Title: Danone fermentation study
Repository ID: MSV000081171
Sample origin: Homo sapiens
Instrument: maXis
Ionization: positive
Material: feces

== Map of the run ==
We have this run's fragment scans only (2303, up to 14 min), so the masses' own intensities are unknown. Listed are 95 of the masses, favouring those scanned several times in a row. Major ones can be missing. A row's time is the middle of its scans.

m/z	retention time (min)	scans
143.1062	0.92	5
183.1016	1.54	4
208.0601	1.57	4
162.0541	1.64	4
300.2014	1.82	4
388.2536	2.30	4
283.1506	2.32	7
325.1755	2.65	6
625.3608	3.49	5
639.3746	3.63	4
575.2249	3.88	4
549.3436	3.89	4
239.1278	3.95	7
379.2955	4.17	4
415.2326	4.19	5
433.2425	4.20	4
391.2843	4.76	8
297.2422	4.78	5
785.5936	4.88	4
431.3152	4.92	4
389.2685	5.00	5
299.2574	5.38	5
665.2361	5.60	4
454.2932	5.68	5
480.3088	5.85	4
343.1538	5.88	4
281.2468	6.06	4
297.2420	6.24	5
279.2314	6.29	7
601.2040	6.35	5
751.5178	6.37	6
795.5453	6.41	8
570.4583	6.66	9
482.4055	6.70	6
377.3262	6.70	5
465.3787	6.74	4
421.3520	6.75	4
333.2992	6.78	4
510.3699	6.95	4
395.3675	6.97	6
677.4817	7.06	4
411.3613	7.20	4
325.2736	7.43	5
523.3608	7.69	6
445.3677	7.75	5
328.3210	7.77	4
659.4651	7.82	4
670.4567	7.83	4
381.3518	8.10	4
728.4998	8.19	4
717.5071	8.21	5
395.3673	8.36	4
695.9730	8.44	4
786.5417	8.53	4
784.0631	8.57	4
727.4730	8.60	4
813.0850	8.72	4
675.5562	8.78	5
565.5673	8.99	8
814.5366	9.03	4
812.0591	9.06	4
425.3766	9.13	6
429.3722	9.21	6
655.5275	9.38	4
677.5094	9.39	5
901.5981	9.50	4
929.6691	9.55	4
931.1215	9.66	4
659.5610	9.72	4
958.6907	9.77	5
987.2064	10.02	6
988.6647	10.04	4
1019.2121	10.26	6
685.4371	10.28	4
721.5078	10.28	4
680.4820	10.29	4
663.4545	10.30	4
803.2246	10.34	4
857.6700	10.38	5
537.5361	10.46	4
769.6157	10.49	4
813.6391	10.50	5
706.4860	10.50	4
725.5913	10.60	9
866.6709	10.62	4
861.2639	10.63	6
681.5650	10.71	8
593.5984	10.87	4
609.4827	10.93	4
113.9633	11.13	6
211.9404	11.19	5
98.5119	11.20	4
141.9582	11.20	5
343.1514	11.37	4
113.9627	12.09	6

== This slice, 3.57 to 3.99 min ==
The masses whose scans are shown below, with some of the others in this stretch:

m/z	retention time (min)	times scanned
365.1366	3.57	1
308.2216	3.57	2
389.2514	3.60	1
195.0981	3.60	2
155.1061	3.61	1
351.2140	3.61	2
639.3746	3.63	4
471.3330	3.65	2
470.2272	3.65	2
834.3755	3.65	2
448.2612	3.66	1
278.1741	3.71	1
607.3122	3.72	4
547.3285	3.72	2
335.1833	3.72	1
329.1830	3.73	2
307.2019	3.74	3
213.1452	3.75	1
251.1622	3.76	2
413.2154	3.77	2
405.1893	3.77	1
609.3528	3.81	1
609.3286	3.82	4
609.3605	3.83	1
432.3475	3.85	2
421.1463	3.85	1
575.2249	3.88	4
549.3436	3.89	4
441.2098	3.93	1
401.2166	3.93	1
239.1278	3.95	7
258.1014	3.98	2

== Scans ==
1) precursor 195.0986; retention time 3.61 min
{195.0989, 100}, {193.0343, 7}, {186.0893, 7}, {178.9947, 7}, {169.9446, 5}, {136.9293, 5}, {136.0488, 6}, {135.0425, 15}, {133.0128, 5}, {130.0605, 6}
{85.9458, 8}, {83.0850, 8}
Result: Ion C9H16NaO3+, likely [M+Na]+ of C9H16O3; structure open.

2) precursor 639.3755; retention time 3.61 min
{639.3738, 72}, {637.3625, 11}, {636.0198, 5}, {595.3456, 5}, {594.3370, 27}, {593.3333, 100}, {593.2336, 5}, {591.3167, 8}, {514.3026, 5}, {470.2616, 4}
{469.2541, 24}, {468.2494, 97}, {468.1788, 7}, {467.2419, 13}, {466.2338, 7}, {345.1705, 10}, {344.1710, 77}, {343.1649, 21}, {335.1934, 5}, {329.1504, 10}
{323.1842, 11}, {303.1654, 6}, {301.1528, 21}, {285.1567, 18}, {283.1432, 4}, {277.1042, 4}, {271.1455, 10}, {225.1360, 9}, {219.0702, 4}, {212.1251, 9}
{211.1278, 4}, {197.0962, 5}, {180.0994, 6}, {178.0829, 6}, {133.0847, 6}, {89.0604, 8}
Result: Ion C35H51N4O7+, likely [M+H]+ of C35H50N4O7; structure open. (p = 0.89). Likely class: Tetrapyrroles and derivatives.
Fragment ions:
- 197.0962 C14H13O+
- 211.1278 C7H19N2O5+
- 219.0702 C6H11N4O5+
- 271.1455 C21H19+
- 283.1432 C17H19N2O2+
- 301.1528 C17H21N2O3+
- 303.1654 C12H23N4O5+
- 343.1649 C19H23N2O4+
- 344.1710 C16H26NO7+
- 466.2338 C26H32N3O5+
- 467.2419 C28H35O6+
- 468.2494 C26H34N3O5+
- 470.2616 C26H36N3O5+
- 514.3026 C32H40N3O3+
- 591.3167 C33H43N4O6+
- 593.3333 C33H45N4O6+
- 595.3456 C33H47N4O6+
- 639.3738 C35H51N4O7+ (precursor)

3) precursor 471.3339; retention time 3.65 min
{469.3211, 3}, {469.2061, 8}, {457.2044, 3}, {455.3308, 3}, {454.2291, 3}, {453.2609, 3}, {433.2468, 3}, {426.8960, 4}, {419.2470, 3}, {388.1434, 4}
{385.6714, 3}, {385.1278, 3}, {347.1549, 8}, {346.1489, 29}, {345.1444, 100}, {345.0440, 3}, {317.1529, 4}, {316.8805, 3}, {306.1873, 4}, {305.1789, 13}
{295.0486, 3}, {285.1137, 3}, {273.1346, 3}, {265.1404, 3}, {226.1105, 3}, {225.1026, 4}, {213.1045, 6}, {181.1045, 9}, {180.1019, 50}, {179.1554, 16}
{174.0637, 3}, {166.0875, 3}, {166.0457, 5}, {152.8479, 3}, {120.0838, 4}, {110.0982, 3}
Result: Best ion formula, uncertain: C27H43N4O3+. This scan alone may not settle the call. Much of the strong signal is not assigned to this ion.

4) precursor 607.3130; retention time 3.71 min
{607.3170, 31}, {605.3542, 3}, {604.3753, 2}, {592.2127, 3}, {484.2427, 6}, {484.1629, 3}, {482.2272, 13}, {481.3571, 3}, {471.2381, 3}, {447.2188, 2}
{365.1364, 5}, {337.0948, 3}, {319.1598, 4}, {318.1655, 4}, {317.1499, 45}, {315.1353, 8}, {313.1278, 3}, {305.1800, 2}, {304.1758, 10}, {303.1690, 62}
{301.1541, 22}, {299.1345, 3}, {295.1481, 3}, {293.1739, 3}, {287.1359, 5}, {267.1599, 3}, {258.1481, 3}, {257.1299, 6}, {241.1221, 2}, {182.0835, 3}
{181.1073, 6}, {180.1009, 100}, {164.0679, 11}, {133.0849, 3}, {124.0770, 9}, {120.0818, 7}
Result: Ion C33H43N4O7+, likely [M+H]+ of C33H42N4O7; structure open. (p = 0.85). Likely class: Tetrapyrroles and derivatives.
Fragment ions:
- 180.1009 C10H14NO2+
- 257.1299 C20H17+
- 301.1541 C17H21N2O3+
- 303.1690 C17H23N2O3+
- 304.1758 C14H26NO6+
- 317.1499 C17H21N2O4+
- 318.1655 C13H24N3O6+
- 319.1598 C12H23N4O6+
- 365.1364 C22H21O5+
- 482.2272 C26H32N3O6+
- 484.2427 C26H34N3O6+
- 607.3170 C33H43N4O7+ (precursor)

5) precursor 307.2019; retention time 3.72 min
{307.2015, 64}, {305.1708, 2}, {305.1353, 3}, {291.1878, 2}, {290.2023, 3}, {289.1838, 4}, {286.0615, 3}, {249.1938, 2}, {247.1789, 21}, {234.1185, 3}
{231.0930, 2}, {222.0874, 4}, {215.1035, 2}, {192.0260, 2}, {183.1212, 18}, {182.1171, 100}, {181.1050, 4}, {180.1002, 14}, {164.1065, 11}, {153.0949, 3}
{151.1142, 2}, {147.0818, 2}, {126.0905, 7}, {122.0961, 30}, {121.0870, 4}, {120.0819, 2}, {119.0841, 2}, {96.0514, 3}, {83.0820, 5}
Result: Best ion formula, uncertain: C17H27N2O3+. (p = 0.51).
Fragment ions:
- 122.0961 C8H12N+
- 126.0905 C7H12NO+
- 164.1065 C10H14NO+
- 180.1002 C10H14NO2+
- 182.1171 C10H16NO2+
- 247.1789 C15H23N2O+
- 307.2015 C17H27N2O3+ (precursor)

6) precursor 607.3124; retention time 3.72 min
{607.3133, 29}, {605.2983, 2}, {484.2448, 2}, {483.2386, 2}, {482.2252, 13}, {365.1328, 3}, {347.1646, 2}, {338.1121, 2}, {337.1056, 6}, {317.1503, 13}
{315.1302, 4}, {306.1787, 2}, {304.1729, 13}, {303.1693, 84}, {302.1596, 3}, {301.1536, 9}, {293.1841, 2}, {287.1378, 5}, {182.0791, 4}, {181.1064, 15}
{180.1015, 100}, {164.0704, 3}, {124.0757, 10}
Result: Ion C33H43N4O7+, likely [M+H]+ of C33H42N4O7; structure open. (p = 0.87). Likely class: Tetrapyrroles and derivatives.
Fragment ions:
- 124.0757 C7H10NO+
- 180.1015 C10H14NO2+
- 287.1378 C16H19N2O3+
- 301.1536 C17H21N2O3+
- 303.1693 C17H23N2O3+
- 337.1056 C20H17O5+
- 482.2252 C26H32N3O6+
- 607.3133 C33H43N4O7+ (precursor)

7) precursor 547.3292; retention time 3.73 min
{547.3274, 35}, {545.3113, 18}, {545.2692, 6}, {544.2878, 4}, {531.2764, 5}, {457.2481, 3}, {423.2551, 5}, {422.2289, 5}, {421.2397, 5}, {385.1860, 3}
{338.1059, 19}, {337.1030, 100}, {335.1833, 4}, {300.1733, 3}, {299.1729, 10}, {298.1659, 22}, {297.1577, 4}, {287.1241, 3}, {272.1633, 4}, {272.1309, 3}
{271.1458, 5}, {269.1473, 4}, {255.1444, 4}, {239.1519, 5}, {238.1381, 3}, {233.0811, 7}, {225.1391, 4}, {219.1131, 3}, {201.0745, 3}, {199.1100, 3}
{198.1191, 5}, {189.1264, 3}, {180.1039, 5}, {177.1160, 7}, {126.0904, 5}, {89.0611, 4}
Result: Best ion formula, uncertain: C32H43N4O4+. This scan alone may not settle the call. (p = 0.64).
Fragment ions:
- 126.0904 C7H12NO+
- 239.1519 C16H19N2+
- 269.1473 C13H21N2O4+
- 271.1458 C21H19+
- 297.1577 C18H21N2O2+
- 298.1659 C18H22N2O2+•
- 299.1729 C18H23N2O2+
- 337.1030 C18H15N3O4+•
- 422.2289 C26H32NO4+
- 547.3274 C32H43N4O4+ (precursor)

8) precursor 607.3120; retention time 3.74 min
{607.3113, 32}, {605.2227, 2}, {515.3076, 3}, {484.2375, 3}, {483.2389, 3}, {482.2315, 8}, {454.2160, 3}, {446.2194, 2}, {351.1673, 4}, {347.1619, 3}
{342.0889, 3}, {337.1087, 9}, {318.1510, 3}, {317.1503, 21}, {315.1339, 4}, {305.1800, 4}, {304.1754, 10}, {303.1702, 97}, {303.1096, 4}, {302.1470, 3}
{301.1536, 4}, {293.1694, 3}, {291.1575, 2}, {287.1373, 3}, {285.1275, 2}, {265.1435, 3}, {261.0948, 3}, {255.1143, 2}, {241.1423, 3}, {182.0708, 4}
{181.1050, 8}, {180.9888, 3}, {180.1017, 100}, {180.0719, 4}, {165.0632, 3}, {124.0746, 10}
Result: Ion C33H43N4O7+, likely [M+H]+ of C33H42N4O7; structure open. (p = 0.86). Likely class: Tetrapyrroles and derivatives.
Fragment ions:
- 124.0746 C7H10NO+
- 180.1017 C10H14NO2+
- 301.1536 C17H21N2O3+
- 303.1702 C17H23N2O3+
- 315.1339 C17H19N2O4+
- 482.2315 C31H32NO4+
- 607.3113 C33H43N4O7+ (precursor)

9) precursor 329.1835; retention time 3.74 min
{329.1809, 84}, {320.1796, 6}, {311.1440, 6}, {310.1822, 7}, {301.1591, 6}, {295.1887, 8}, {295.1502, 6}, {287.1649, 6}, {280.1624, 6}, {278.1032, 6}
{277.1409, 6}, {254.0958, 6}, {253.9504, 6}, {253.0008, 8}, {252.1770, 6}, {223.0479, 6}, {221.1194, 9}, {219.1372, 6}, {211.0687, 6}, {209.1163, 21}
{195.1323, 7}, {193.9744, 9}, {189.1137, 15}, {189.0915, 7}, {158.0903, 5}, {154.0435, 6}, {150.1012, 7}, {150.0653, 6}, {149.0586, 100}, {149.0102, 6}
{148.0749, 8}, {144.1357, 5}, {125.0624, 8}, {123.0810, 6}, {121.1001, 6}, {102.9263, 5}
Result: Ion C17H26N2NaO3+, likely [M+Na]+ of C17H26N2O3; structure open. This ion alone may not settle the call. (p = 0.71).
Fragment ions:
- 121.1001 C9H13+
- 123.0810 C8H11O+
- 148.0749 C9H10NO+
- 149.0586 C9H9O2+
- 189.0915 C12H13O2+
- 189.1137 C12H15NO+•
- 209.1163 C12H17O3+
- 219.1372 C14H19O2+

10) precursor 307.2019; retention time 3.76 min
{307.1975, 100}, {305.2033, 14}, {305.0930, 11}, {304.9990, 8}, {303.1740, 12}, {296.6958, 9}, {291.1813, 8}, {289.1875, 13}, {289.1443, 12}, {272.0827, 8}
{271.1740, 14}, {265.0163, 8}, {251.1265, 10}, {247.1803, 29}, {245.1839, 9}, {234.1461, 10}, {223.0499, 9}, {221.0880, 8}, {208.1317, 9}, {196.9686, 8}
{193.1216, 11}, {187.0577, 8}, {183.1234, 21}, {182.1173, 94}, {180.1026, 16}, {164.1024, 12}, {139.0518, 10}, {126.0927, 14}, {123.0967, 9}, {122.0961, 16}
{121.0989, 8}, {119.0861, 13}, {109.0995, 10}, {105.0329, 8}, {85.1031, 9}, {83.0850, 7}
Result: Elutes with scan 9, and together they fit one molecule, C17H26N2O3, as [M+Na]+ there and [M+H]+ here. Without that clue: Neutral losses: C2H4O2 to 247.1803. Candidate ion formulas, none certain: C17H27N2O3+ 0.72. If right, neutral C17H26N2O3, [M+H]+. Assuming C17H27N2O3+: assigned product ions: 247.1803 C15H23N2O+, 208.1317 C12H18NO2+, 193.1216 C12H17O2+, 182.1173 C10H16NO2+, 180.1026 C10H14NO2+, 122.0961 C8H12N+, 119.0861 C9H11+, 105.0329 C7H5O+, 83.0850 C6H11+.

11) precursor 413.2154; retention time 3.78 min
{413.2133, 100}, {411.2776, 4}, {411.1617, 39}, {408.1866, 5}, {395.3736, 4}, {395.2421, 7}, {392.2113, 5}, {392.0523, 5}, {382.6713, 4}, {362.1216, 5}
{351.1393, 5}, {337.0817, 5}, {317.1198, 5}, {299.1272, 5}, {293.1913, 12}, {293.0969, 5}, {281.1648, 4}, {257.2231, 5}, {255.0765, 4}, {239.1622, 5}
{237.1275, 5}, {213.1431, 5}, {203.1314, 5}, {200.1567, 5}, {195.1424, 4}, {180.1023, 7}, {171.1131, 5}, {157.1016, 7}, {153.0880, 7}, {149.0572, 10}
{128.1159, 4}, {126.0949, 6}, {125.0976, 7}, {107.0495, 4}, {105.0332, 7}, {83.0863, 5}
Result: The ion is C19H34NaO8+. This ion alone may not settle the call.

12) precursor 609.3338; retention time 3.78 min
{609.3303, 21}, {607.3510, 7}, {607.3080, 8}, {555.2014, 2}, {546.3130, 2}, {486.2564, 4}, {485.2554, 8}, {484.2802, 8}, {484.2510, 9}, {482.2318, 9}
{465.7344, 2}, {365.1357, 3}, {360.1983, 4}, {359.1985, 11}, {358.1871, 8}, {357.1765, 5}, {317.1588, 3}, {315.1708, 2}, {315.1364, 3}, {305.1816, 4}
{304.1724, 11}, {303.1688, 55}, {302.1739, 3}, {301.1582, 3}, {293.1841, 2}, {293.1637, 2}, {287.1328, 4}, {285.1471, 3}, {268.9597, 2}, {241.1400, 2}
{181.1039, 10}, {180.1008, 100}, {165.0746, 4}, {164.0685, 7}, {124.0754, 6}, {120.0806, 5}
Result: Best ion formula, uncertain: C33H45N4O7+. (p = 0.70).
Fragment ions:
- 120.0806 C8H10N+
- 124.0754 C7H10NO+
- 180.1008 C10H14NO2+
- 303.1688 C17H23N2O3+
- 305.1816 C12H25N4O5+
- 357.1765 C15H25N4O6+
- 359.1985 C25H27O2+
- 482.2318 C31H32NO4+
- 609.3303 C33H45N4O7+ (precursor)
Candidates for C33H44N4O7 [M+H]+, with the chance of each:
- CCC1=C(C)C(Cc2[nH]c(Cc3[nH]c(CC4NC(=O)C(C)=C4CCO)c(C)c3CCC(=O)O)c(CCC(=O)O)c2C)NC1=O (19%)
- none of these (81%)

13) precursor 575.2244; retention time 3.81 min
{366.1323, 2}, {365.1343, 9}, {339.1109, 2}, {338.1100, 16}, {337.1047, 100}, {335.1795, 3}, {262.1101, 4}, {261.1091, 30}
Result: Best ion formula, uncertain: C31H36NaO9+. (p = 0.60).
Fragment ions:
- 261.1091 C13H18NaO4+
- 365.1343 C20H22NaO5+

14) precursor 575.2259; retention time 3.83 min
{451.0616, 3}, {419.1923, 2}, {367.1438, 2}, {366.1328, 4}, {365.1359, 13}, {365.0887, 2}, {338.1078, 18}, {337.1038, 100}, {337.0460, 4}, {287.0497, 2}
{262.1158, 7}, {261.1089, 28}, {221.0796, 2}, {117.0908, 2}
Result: Best ion formula, uncertain: C31H36NaO9+. (p = 0.60).
Fragment ions:
- 261.1089 C13H18NaO4+

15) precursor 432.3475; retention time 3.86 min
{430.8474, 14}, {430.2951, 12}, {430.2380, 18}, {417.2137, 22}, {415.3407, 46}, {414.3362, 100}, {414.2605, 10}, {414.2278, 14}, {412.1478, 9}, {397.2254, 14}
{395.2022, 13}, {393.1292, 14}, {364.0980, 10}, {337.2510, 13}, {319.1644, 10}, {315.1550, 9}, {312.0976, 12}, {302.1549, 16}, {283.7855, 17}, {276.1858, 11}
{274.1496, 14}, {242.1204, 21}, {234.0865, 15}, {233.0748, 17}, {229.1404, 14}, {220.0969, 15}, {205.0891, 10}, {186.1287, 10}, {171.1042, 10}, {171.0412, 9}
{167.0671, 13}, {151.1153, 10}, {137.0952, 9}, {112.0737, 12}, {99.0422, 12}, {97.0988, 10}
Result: The ion is C27H46NO3+. Much of the strong signal is not assigned to this ion.

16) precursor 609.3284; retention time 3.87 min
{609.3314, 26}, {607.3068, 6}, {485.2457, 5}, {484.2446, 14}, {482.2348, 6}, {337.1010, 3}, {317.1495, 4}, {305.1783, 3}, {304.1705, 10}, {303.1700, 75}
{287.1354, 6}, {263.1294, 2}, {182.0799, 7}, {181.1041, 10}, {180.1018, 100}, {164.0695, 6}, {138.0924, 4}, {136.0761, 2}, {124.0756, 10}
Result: Ion C33H45N4O7+, likely [M+H]+ of C33H44N4O7; structure open. (p = 0.84). Likely class: Tetrapyrroles and derivatives.
Fragment ions:
- 124.0756 C7H10NO+
- 164.0695 C9H10NO2+
- 180.1018 C10H14NO2+
- 182.0799 C9H12NO3+
- 303.1700 C17H23N2O3+
- 609.3314 C33H45N4O7+ (precursor)

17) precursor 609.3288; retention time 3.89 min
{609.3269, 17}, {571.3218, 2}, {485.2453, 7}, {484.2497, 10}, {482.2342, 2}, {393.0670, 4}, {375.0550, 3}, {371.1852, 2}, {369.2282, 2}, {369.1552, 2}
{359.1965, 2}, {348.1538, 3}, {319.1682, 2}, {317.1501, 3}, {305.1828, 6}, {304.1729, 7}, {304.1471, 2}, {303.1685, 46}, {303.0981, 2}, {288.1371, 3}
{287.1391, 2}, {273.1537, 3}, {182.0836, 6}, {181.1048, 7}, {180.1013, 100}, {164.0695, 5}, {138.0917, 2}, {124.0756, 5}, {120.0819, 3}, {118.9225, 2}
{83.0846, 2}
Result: Ion C33H45N4O7+, likely [M+H]+ of C33H44N4O7; structure open. (p = 0.83).
Fragment ions:
- 124.0756 C7H10NO+
- 164.0695 C9H10NO2+
- 180.1013 C10H14NO2+
- 303.1685 C17H23N2O3+
- 484.2497 C31H34NO4+
- 485.2453 C30H33N2O4+
- 609.3269 C33H45N4O7+ (precursor)

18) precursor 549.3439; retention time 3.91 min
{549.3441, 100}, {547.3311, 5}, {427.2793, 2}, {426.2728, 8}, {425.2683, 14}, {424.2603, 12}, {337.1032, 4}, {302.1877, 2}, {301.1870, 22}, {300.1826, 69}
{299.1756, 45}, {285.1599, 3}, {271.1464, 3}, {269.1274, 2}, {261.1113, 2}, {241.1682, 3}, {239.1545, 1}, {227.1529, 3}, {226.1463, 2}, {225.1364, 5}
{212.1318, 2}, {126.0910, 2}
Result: Ion C32H45N4O4+, likely [M+H]+ of C32H44N4O4; structure open. (p = 0.88). Likely class: Tetrapyrroles and derivatives. This scan alone may not settle the call.
Fragment ions:
- 225.1364 C15H17N2+
- 227.1529 C15H19N2+
- 271.1464 C21H19+
- 285.1599 C17H21N2O2+
- 299.1756 C18H23N2O2+
- 300.1826 C18H24N2O2+•
- 425.2683 C27H37O4+
- 426.2728 C25H36N3O3+
- 549.3441 C32H45N4O4+ (precursor)

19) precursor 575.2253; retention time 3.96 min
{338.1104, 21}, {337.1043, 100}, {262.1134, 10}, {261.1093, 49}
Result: Best ion formula, uncertain: C31H36NaO9+. (p = 0.60).
Fragment ions:
- 261.1093 C13H18NaO4+

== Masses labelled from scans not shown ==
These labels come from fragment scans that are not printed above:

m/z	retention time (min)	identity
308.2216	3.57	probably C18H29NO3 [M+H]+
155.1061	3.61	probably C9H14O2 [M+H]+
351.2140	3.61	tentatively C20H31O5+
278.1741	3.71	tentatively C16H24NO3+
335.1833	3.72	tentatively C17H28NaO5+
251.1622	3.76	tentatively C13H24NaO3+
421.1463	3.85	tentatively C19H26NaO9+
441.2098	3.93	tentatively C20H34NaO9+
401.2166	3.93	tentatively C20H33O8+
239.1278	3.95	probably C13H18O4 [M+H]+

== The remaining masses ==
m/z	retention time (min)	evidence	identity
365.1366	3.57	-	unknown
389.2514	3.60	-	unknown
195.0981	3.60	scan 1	probably C9H16O3 [M+Na]+
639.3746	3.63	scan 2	probably C35H50N4O7 [M+H]+
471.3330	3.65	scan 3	tentatively C27H43N4O3+ (the spectrum may be mixed)
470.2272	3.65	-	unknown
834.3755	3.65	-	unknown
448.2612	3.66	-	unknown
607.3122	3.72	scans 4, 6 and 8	probably C33H42N4O7 [M+H]+
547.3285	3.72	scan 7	tentatively C32H43N4O4+
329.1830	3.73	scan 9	probably C17H26N2O3 [M+Na]+
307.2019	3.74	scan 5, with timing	probably [M+H]+ of the molecule that gives 329.1830 (C17H26N2O3)
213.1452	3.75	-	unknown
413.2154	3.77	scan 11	probably C19H34NaO8+
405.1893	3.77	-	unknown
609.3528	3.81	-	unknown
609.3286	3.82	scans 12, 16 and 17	probably C33H44N4O7 [M+H]+
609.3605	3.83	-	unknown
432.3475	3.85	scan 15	probably C27H46NO3+ (the spectrum may be mixed)
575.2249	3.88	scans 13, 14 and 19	tentatively C31H36NaO9+
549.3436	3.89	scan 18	probably C32H44N4O4 [M+H]+
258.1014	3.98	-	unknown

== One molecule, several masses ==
- At 3.73 min, 2 masses probably come from one molecule, C17H26N2O3: 329.1830 [M+Na]+ and 307.2019 [M+H]+.